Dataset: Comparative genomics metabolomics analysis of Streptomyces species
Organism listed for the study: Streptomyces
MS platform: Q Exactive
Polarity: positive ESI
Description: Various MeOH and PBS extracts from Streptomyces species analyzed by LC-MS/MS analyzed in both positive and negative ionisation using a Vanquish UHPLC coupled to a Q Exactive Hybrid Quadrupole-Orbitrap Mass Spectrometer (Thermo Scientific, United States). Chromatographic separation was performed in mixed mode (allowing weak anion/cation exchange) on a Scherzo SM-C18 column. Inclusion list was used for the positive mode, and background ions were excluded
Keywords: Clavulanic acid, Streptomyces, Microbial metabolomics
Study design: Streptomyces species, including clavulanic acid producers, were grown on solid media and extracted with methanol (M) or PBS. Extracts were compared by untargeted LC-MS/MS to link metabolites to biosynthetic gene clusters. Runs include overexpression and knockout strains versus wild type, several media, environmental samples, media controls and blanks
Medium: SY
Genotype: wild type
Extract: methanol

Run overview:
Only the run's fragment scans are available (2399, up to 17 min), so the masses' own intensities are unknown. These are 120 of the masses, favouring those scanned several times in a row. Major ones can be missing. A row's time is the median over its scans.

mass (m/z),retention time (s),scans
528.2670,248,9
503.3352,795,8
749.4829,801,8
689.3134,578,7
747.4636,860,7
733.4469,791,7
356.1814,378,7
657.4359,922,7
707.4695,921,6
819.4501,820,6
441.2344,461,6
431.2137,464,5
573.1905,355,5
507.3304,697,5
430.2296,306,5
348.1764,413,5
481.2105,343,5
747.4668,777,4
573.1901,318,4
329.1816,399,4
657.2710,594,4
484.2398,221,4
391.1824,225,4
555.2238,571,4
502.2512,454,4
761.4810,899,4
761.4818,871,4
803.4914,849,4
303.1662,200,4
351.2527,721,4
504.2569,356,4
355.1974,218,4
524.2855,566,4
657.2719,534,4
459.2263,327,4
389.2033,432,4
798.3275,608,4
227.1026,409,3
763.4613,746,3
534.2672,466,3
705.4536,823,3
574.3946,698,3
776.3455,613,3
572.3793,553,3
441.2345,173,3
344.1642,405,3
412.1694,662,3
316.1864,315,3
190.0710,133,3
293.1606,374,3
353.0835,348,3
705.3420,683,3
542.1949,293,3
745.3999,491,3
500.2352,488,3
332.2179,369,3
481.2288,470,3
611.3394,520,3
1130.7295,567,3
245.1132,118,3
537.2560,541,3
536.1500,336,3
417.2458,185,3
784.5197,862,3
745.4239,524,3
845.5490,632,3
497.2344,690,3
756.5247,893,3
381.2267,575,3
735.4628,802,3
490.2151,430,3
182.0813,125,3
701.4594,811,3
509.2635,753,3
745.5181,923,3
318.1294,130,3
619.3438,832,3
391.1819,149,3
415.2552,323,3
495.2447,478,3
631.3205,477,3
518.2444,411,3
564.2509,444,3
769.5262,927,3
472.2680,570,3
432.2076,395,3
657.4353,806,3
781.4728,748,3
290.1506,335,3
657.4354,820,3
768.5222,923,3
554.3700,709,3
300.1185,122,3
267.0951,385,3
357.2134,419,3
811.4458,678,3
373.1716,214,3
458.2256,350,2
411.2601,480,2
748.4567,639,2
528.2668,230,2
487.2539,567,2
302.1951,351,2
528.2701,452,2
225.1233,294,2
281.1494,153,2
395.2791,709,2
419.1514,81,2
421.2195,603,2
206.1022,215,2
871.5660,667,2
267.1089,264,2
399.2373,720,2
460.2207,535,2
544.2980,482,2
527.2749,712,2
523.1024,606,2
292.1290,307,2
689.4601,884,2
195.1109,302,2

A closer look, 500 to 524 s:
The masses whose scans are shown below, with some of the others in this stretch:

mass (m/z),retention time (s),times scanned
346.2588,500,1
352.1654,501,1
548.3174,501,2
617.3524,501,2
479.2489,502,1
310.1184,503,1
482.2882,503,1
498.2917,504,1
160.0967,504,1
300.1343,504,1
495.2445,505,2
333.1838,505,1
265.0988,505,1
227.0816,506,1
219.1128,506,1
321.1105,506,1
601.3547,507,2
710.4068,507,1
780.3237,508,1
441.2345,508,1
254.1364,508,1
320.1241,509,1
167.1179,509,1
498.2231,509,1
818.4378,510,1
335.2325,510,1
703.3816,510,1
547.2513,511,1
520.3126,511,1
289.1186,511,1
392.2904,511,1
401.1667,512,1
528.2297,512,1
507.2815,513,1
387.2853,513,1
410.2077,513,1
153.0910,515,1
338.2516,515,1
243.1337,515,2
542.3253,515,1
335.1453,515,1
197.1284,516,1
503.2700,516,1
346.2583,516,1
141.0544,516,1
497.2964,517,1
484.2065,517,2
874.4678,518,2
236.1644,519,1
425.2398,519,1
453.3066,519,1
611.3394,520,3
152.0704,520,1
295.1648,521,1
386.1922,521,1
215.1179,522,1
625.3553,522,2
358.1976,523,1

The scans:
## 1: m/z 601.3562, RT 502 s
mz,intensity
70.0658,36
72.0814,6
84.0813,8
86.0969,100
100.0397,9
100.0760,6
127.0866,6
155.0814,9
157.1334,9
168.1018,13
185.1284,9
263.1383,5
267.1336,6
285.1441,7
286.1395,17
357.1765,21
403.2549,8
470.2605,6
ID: Likely formula C27H48N6O9 ([M+H]+, ion C27H49N6O9+). This scan alone may not settle the call. (p = 0.87).
Ranked candidates for C27H48N6O9 [M+H]+:
  deferrioxamine E, O=C1CCC(O)=NCCCCCN(O)C(=O)CCC(O)=NCCCCCN(O)C(=O)CCC(O)=NCCCCCN1O: 0.11
  not listed: 0.89
Assigned peaks:
  470.2605 C21H36N5O7+ (C6H13NO2 lost)
  403.2549 C18H35N4O6+ (C9H14N2O3 lost)
  357.1765 C15H25N4O6+
  286.1395 C12H20N3O5+
  267.1336 C13H19N2O4+
  185.1284 C9H17N2O2+
  168.1018 C9H14NO2+
  157.1334 C8H17N2O+
  155.0814 C7H11N2O2+
  127.0866 C6H11N2O+
  100.0760 C5H10NO+
  100.0397 C4H6NO2+
  86.0969 C5H12N+
  84.0813 C5H10N+
  72.0814 C4H10N+
  70.0658 C4H8N+

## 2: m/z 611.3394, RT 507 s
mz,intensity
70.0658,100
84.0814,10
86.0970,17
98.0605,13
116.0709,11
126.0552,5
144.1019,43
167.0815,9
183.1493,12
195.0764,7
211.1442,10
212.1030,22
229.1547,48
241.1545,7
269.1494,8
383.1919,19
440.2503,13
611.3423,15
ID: Best ion formula, uncertain: C28H47N6O9+. (p = 0.68).
Assigned peaks:
  611.3423 C28H47N6O9+ precursor
  440.2503 C20H34N5O6+ (C8H13NO3 lost)
  269.1494 C13H21N2O4+
  241.1545 C12H21N2O3+
  229.1547 C11H21N2O3+
  212.1030 C9H14N3O3+
  211.1442 C11H19N2O2+
  195.0764 C9H11N2O3+
  183.1493 C10H19N2O+
  167.0815 C8H11N2O2+
  144.1019 C7H14NO2+
  126.0552 C6H8NO2+
  116.0709 C5H10NO2+
  98.0605 C5H8NO+
  86.0970 C5H12N+
  84.0814 C5H10N+
  70.0658 C4H8N+

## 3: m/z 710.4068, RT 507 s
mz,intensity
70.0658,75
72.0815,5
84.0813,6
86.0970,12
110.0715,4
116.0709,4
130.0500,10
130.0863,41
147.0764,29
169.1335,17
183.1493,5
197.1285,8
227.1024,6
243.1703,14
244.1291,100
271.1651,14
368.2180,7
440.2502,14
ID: Low-mass fragments fit 169.1335 C9H17N2O+, 147.0764 C5H11N2O3+, 130.0863 C6H12NO2+, 130.0500 C5H8NO3+, 86.0970 C5H12N+, 84.0813 C5H10N+.

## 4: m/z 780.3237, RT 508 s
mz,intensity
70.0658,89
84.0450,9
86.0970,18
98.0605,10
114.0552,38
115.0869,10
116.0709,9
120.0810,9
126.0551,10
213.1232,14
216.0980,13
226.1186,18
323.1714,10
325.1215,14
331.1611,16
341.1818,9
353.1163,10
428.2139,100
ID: Low-mass fragments fit 126.0551 C6H8NO2+, 120.0810 C8H10N+, 116.0709 C5H10NO2+, 115.0869 C5H11N2O+, 114.0552 C5H8NO2+, 98.0605 C5H8NO+, 86.0970 C5H12N+, 84.0450 C4H6NO+. Possible markers: 86.0970 (leucine or isoleucine immonium).

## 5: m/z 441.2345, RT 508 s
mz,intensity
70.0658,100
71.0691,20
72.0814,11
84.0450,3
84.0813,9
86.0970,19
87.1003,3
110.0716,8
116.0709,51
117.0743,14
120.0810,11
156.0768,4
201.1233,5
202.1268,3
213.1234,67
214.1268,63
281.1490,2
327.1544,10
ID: Likely formula C20H32N4O7 ([M+H]+, ion C20H33N4O7+). (p = 0.98).
Assigned peaks:
  213.1234 C10H17N2O3+
  201.1233 C9H17N2O3+
  156.0768 C6H10N3O2+
  120.0810 C8H10N+
  116.0709 C5H10NO2+
  110.0716 C5H8N3+
  86.0970 C5H12N+
  84.0813 C5H10N+
  72.0814 C4H10N+
  70.0658 C4H8N+

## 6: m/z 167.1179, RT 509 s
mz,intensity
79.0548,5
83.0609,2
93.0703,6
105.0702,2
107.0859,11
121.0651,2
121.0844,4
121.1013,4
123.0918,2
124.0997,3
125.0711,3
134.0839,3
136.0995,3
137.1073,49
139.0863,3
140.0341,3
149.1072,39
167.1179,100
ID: Composition C9H15N2O+; not identified further. (p = 0.99).
Assigned peaks:
  167.1179 C9H15N2O+ precursor
  149.1072 C9H13N2+ (H2O lost)
  139.0863 C7H11N2O+ (C2H4 lost)
  137.1073 C8H13N2+ (CH2O lost)
  125.0711 C6H9N2O+ (C3H6 lost)
  123.0918 C7H11N2+ (C2H4O lost)
  121.0651 C8H9O+ (CH6N2 lost)
  107.0859 C8H11+ (CH4N2O lost)
  105.0702 C8H9+ (CH6N2O lost)
  93.0703 C7H9+ (C2H6N2O lost)
  83.0609 C4H7N2+ (C5H8O lost)
  79.0548 C6H7+ (C3H8N2O lost)

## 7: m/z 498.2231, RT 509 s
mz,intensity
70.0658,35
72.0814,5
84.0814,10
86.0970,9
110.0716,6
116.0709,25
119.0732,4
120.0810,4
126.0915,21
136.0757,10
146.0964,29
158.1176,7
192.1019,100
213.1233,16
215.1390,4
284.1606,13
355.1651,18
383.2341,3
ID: Likely formula C26H31N3O7 ([M+H]+, ion C26H32N3O7+). (p = 0.82). Class: Carboxylic acids and derivatives.
Assigned peaks:
  355.1651 C20H23N2O4+ (C6H9NO3 lost)
  284.1606 C13H22N3O4+
  213.1233 C10H17N2O3+
  192.1019 C11H14NO2+
  158.1176 C8H16NO2+
  146.0964 C10H12N+
  136.0757 C8H10NO+
  126.0915 C7H12NO+
  116.0709 C5H10NO2+
  110.0716 C5H8N3+
  86.0970 C5H12N+
  84.0814 C5H10N+
  72.0814 C4H10N+
  70.0658 C4H8N+

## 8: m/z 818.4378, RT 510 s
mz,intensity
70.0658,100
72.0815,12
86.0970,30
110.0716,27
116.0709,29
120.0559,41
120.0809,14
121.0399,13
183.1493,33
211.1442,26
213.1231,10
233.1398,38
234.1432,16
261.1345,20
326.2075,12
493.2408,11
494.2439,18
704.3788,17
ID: Low-mass fragments fit 120.0809 C8H10N+, 120.0559 C6H6N3+, 116.0709 C5H10NO2+, 110.0716 C5H8N3+, 86.0970 C5H12N+. Possible markers: 110.0716 (histidine immonium), 86.0970 (leucine or isoleucine immonium).

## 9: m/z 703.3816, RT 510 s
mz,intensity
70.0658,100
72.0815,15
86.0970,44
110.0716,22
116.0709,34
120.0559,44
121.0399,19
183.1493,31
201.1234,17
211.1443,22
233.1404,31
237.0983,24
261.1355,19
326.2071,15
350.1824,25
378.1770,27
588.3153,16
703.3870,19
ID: Low-mass fragments fit 120.0559 C6H6N3+, 116.0709 C5H10NO2+, 110.0716 C5H8N3+, 86.0970 C5H12N+. Possible markers: 110.0716 (histidine immonium), 86.0970 (leucine or isoleucine immonium).

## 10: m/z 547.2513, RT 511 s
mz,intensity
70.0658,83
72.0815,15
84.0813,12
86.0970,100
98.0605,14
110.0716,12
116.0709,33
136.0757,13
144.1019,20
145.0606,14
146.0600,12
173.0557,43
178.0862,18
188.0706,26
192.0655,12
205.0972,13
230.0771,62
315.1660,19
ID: Best ion formula, uncertain: C25H35N6O8+. The call may need more than this one scan. (p = 0.68).
Assigned peaks:
  315.1660 C13H23N4O5+
  230.0771 C8H12N3O5+
  205.0972 C11H13N2O2+
  192.0655 C10H10NO3+
  188.0706 C11H10NO2+
  178.0862 C10H12NO2+
  173.0557 C6H9N2O4+
  146.0600 C9H8NO+
  145.0606 C5H9N2O3+
  144.1019 C7H14NO2+
  136.0757 C8H10NO+
  116.0709 C5H10NO2+
  110.0716 C5H8N3+
  98.0605 C5H8NO+
  86.0970 C5H12N+
  84.0813 C5H10N+
  72.0815 C4H10N+
  70.0658 C4H8N+

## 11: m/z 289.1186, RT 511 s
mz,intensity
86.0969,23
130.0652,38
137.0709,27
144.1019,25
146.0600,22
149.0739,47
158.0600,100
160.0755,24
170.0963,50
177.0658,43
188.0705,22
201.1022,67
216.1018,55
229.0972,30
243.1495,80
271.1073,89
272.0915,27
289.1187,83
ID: Likely formula C15H16N2O4 ([M+H]+, ion C15H17N2O4+). (p = 0.91).
Assigned peaks:
  289.1187 C15H17N2O4+ precursor
  272.0915 C15H14NO4+ (NH3 lost)
  271.1073 C15H15N2O3+ (H2O lost)
  229.0972 C13H13N2O2+ (C2H4O2 lost)
  216.1018 C13H14NO2+ (C2H3NO2 lost)
  201.1022 C12H13N2O+ (C3H4O3 lost)
  188.0705 C11H10NO2+ (C4H7NO2 lost)
  177.0658 C9H9N2O2+ (C6H8O2 lost)
  170.0963 C12H12N+ (C3H5NO4 lost)
  160.0755 C10H10NO+ (C5H7NO3 lost)
  158.0600 C10H8NO+ (C5H9NO3 lost)
  146.0600 C9H8NO+ (C6H9NO3 lost)
  137.0709 C7H9N2O+ (C8H8O3 lost)
  130.0652 C9H8N+ (C6H9NO4 lost)
  86.0969 C5H12N+

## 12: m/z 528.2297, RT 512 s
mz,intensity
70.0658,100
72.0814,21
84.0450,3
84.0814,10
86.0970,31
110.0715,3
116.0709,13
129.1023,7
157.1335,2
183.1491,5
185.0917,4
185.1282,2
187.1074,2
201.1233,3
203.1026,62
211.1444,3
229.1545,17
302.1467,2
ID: Best ion formula, uncertain: C22H34N5O10+. (p = 0.83).
Assigned peaks:
  229.1545 C11H21N2O3+
  203.1026 C8H15N2O4+
  183.1491 C10H19N2O+
  129.1023 C6H13N2O+
  116.0709 C5H10NO2+
  86.0970 C5H12N+
  84.0814 C5H10N+
  72.0814 C4H10N+
  70.0658 C4H8N+

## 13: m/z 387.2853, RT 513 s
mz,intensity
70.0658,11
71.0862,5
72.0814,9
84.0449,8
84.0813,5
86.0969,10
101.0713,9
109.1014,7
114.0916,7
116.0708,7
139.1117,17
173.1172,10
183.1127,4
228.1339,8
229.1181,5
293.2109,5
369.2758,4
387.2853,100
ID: Best ion formula, uncertain: C20H39N2O5+. Another ion of the same compound would help confirm this. (p = 0.75).
Assigned peaks:
  387.2853 C20H39N2O5+ precursor
  369.2758 C20H37N2O4+ (H2O lost)
  293.2109 C18H29O3+
  229.1181 C10H17N2O4+ (C10H22O lost)
  183.1127 C9H15N2O2+
  173.1172 C9H17O3+
  139.1117 C9H15O+
  116.0708 C5H10NO2+
  114.0916 C6H12NO+
  109.1014 C8H13+
  101.0713 C4H9N2O+
  86.0969 C5H12N+
  84.0813 C5H10N+
  84.0449 C4H6NO+
  72.0814 C4H10N+
  71.0862 C5H11+
  70.0658 C4H8N+

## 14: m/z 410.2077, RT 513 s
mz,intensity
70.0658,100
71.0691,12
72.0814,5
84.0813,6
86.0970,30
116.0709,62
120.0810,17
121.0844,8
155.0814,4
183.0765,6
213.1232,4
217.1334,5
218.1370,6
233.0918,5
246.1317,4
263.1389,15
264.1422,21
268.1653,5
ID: Low-mass fragments fit 120.0810 C8H10N+, 116.0709 C5H10NO2+, 86.0970 C5H12N+, 84.0813 C5H10N+. Possible markers: 120.0810 (phenylalanine immonium), 86.0970 (leucine or isoleucine immonium).

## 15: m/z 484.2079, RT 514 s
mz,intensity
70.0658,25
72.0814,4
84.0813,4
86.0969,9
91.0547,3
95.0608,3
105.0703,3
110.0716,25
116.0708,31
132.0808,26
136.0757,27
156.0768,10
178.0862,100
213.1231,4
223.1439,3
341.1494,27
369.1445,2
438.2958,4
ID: Likely formula C25H29N3O7 ([M+H]+, ion C25H30N3O7+). (p = 0.96).
Assigned peaks:
  341.1494 C19H21N2O4+ (C6H9NO3 lost)
  178.0862 C10H12NO2+
  156.0768 C6H10N3O2+
  136.0757 C8H10NO+
  132.0808 C9H10N+
  116.0708 C5H10NO2+
  110.0716 C5H8N3+
  86.0969 C5H12N+
  84.0813 C5H10N+
  70.0658 C4H8N+

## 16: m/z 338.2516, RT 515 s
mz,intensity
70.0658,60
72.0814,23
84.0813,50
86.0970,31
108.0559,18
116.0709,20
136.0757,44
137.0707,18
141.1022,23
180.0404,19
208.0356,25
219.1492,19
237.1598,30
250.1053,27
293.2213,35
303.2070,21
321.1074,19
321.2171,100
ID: Low-mass fragments fit 141.1022 C7H13N2O+, 137.0707 C7H9N2O+, 136.0757 C8H10NO+, 116.0709 C5H10NO2+, 108.0559 C5H6N3+, 86.0970 C5H12N+, 84.0813 C5H10N+. Possible markers: 136.0757 (tyrosine immonium), 86.0970 (leucine or isoleucine immonium), 84.0813 (lysine or pipecolate immonium).

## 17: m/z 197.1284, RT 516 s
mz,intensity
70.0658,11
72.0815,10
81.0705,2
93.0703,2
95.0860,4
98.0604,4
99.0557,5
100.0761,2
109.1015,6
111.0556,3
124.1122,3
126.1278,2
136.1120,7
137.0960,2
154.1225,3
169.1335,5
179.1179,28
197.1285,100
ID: Composition C10H17N2O2+; not identified further. (p = 1.00).
Assigned peaks:
  197.1285 C10H17N2O2+ precursor
  179.1179 C10H15N2O+ (H2O lost)
  169.1335 C9H17N2O+ (CO lost)
  154.1225 C9H16NO+ (HNCO lost)
  137.0960 C9H13O+ (CH4N2O lost)
  136.1120 C9H14N+ (CH3NO2 lost)
  126.1278 C8H16N+ (C2HNO2 lost)
  124.1122 C8H14N+ (C2H3NO2 lost)
  111.0556 C5H7N2O+ (C5H10O lost)
  109.1015 C8H13+ (C2H4N2O2 lost)
  100.0761 C5H10NO+ (C5H7NO lost)
  99.0557 C4H7N2O+ (C6H10O lost)
  98.0604 C5H8NO+ (C5H9NO lost)
  95.0860 C7H11+ (C3H6N2O2 lost)
  93.0703 C7H9+ (C3H8N2O2 lost)
  81.0705 C6H9+ (C4H8N2O2 lost)
  72.0815 C4H10N+ (C6H7NO2 lost)
  70.0658 C4H8N+ (C6H9NO2 lost)

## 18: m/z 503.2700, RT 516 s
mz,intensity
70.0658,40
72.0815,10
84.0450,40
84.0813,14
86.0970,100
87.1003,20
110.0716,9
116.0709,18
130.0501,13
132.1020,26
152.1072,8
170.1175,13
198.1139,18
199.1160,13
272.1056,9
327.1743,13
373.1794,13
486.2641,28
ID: Low-mass fragments fit 170.1175 C9H16NO2+, 152.1072 C9H14NO+, 132.1020 C6H14NO2+, 130.0501 C5H8NO3+, 116.0709 C5H10NO2+, 110.0716 C5H8N3+, 86.0970 C5H12N+, 84.0813 C5H10N+, 84.0450 C4H6NO+. Possible markers: 86.0970 (leucine or isoleucine immonium), 84.0450 (glutamate or glutamine fragment).

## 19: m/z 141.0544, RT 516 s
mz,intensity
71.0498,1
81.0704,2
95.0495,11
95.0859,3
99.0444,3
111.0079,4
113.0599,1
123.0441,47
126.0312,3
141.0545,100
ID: Likely formula C7H8O3 ([M+H]+, ion C7H9O3+). (p = 0.89).
Ranked candidates for C7H8O3 [M+H]+:
  2-(2-oxopropyl)-2H-furan-5-one, CC(=O)CC1C=CC(=O)O1: 0.07
  4-(2-oxopropyl)-2H-furan-5-one, CC(=O)CC1=CCOC1=O: 0.05
  1-acetyl-3-oxabicyclo[3.1.0]hexan-2-one, CC(=O)C12CC1COC2=O: 0.04
  5-acetyl-5-methylfuran-2-one, CC(=O)C1(C)C=CC(=O)O1: 0.03
  4-acetyl-2,3-dihydropyran-6-one, CC(=O)C1=CC(=O)OCC1: 0.03
  not listed: 0.78
Assigned peaks:
  141.0545 C7H9O3+ precursor
  123.0441 C7H7O2+ (H2O lost)
  111.0079 C5H3O3+ (C2H6 lost)
  99.0444 C5H7O2+ (C2H2O lost)
  95.0495 C6H7O+ (CH2O2 lost)

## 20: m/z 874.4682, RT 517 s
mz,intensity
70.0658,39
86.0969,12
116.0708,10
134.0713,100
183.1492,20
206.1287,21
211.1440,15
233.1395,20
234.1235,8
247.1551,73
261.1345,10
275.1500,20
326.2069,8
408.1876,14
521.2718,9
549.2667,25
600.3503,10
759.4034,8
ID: Low-mass fragments fit 134.0713 C7H8N3+, 116.0708 C5H10NO2+, 86.0969 C5H12N+.

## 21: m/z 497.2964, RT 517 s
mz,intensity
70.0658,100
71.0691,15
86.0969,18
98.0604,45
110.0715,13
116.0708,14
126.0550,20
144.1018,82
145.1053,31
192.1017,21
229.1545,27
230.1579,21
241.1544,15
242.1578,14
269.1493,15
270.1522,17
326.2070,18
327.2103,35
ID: Likely formula C24H40N4O7 ([M+H]+, ion C24H41N4O7+). (p = 0.79).
Ranked candidates for C24H40N4O7 [M+H]+:
  CCCC(NC(=O)C(C)O)C(=O)N1CCCC1C(=O)N1CCCC1C(=O)NC(CC(C)C)C(=O)O (in silico): 0.13
  not listed: 0.87
Assigned peaks:
  269.1493 C13H21N2O4+
  241.1544 C12H21N2O3+
  229.1545 C11H21N2O3+
  192.1017 C11H14NO2+
  144.1018 C7H14NO2+
  126.0550 C6H8NO2+
  116.0708 C5H10NO2+
  110.0715 C5H8N3+
  98.0604 C5H8NO+
  86.0969 C5H12N+
  70.0658 C4H8N+

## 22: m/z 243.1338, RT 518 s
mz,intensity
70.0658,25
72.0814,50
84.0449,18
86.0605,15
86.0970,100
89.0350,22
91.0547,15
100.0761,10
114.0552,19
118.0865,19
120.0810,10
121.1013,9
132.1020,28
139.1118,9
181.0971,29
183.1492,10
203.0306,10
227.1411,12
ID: Likely formula C11H18N2O4 ([M+H]+, ion C11H19N2O4+). (p = 0.91).
Assigned peaks:
  181.0971 C9H13N2O2+ (C2H6O2 lost)
  139.1118 C9H15O+ (C2H4N2O3 lost)
  132.1020 C6H14NO2+ (C5H5NO2 lost)
  121.1013 C9H13+ (C2H6N2O4 lost)
  120.0810 C8H10N+ (C3H9NO4 lost)
  118.0865 C5H12NO2+ (C6H7NO2 lost)
  114.0552 C5H8NO2+ (C6H11NO2 lost)
  100.0761 C5H10NO+ (C6H9NO3 lost)
  91.0547 C7H7+ (C4H12N2O4 lost)
  89.0350 C2H5N2O2+ (C9H14O2 lost)
  86.0970 C5H12N+ (C6H7NO4 lost)
  86.0605 C4H8NO+ (C7H11NO3 lost)
  84.0449 C4H6NO+ (C7H13NO3 lost)
  72.0814 C4H10N+ (C7H9NO4 lost)
  70.0658 C4H8N+ (C7H11NO4 lost)

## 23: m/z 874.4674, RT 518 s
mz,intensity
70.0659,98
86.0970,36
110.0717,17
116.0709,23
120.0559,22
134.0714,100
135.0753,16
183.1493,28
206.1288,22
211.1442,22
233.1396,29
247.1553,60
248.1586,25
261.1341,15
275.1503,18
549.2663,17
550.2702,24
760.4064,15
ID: Low-mass fragments fit 134.0714 C7H8N3+, 120.0559 C6H6N3+, 116.0709 C5H10NO2+, 110.0717 C5H8N3+, 86.0970 C5H12N+. Possible markers: 110.0717 (histidine immonium), 86.0970 (leucine or isoleucine immonium).

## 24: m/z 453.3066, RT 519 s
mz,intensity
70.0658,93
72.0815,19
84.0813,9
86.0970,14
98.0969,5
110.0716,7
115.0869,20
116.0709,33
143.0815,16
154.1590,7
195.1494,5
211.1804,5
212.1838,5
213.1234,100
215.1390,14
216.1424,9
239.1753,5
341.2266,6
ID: Best ion formula, uncertain: C23H41N4O5+. (p = 0.82).
Assigned peaks:
  239.1753 C13H23N2O2+
  215.1390 C10H19N2O3+
  213.1234 C10H17N2O3+
  211.1804 C12H23N2O+
  195.1494 C11H19N2O+
  154.1590 C10H20N+
  143.0815 C6H11N2O2+
  116.0709 C5H10NO2+
  115.0869 C5H11N2O+
  110.0716 C5H8N3+
  98.0969 C6H12N+
  86.0970 C5H12N+
  84.0813 C5H10N+
  72.0815 C4H10N+
  70.0658 C4H8N+

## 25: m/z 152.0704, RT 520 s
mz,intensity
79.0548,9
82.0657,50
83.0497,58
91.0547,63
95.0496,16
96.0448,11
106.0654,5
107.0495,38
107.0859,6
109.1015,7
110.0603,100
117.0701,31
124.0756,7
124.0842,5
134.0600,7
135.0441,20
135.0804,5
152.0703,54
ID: Composition C8H10NO2+; not identified further. (p = 1.00).
Assigned peaks:
  152.0703 C8H10NO2+ precursor
  135.0441 C8H7O2+ (NH3 lost)
  134.0600 C8H8NO+ (H2O lost)
  124.0756 C7H10NO+ (CO lost)
  110.0603 C6H8NO+ (C2H2O lost)
  107.0495 C7H7O+ (CH3NO lost)
  106.0654 C7H8N+ (CH2O2 lost)
  96.0448 C5H6NO+ (C3H4O lost)
  95.0496 C6H7O+ (C2H3NO lost)
  91.0547 C7H7+ (CH3NO2 lost)
  83.0497 C5H7O+ (C3H3NO lost)
  82.0657 C5H8N+ (C3H2O2 lost)
  79.0548 C6H7+ (C2H3NO2 lost)

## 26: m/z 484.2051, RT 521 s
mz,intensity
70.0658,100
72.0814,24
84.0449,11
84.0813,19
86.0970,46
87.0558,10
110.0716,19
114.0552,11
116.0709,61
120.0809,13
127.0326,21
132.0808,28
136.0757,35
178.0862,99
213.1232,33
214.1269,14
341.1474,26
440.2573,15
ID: Low-mass fragments fit 136.0757 C8H10NO+, 132.0808 C9H10N+, 120.0809 C8H10N+, 116.0709 C5H10NO2+, 114.0552 C5H8NO2+, 110.0716 C5H8N3+, 87.0558 C3H7N2O+, 86.0970 C5H12N+, 84.0813 C5H10N+, 84.0449 C4H6NO+. Possible markers: 136.0757 (tyrosine immonium), 110.0716 (histidine immonium), 86.0970 (leucine or isoleucine immonium).

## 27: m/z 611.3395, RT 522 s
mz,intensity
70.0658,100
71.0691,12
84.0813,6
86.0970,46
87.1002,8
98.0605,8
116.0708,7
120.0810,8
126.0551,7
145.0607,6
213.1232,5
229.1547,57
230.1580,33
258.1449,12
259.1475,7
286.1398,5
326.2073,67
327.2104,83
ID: Composition C28H47N6O9+; not identified further. (p = 0.98).
Assigned peaks:
  326.2073 C16H28N3O4+
  286.1398 C12H20N3O5+
  258.1449 C11H20N3O4+
  229.1547 C11H21N2O3+
  213.1232 C10H17N2O3+
  145.0607 C5H9N2O3+
  126.0551 C6H8NO2+
  120.0810 C8H10N+
  116.0708 C5H10NO2+
  98.0605 C5H8NO+
  86.0970 C5H12N+
  84.0813 C5H10N+
  70.0658 C4H8N+

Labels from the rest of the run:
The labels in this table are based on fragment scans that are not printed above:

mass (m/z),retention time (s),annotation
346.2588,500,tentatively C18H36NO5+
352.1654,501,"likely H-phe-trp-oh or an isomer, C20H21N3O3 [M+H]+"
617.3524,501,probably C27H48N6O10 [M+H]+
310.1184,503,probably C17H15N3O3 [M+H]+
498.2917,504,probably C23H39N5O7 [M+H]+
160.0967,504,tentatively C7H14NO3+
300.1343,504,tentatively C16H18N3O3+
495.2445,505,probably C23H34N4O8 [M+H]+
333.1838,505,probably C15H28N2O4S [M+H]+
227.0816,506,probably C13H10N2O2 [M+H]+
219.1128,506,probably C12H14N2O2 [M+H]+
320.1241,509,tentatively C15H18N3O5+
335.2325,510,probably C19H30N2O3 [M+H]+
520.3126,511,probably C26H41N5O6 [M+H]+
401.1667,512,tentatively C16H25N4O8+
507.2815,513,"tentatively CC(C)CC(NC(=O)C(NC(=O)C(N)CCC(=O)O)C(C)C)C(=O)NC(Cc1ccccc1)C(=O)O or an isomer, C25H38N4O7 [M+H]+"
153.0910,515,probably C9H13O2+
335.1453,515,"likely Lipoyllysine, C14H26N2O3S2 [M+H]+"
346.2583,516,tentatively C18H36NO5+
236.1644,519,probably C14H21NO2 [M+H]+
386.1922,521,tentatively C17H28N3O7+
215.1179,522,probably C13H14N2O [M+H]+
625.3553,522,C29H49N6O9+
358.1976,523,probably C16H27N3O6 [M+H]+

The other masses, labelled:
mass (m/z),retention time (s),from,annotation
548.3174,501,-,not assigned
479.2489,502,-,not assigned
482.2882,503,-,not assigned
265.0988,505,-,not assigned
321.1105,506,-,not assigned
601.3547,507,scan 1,probably C27H48N6O9 [M+H]+
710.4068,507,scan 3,not assigned
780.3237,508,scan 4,not assigned
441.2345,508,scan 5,probably C20H32N4O7 [M+H]+
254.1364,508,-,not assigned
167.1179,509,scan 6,C9H15N2O+
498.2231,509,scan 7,probably C26H31N3O7 [M+H]+
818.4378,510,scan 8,not assigned
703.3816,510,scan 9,not assigned
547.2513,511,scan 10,tentatively C25H35N6O8+
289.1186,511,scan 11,probably C15H16N2O4 [M+H]+
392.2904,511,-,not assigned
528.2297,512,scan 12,tentatively C22H34N5O10+
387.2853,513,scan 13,tentatively C20H39N2O5+
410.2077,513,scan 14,not assigned
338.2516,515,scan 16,not assigned
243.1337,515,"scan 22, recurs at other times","probably C11H18N2O4 [M+H]+ (perhaps background, or a peak's tail)"
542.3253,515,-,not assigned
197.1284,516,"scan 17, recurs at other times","C10H17N2O2+ (perhaps background, or a peak's tail)"
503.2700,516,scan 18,not assigned
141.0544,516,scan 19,probably C7H8O3 [M+H]+
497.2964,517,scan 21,probably C24H40N4O7 [M+H]+
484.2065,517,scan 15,probably C25H29N3O7 [M+H]+
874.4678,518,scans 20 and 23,not assigned
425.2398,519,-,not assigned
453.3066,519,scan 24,tentatively C23H41N4O5+
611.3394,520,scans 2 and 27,tentatively C28H47N6O9+
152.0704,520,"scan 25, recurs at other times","C8H10NO2+ (perhaps background, or a peak's tail)"
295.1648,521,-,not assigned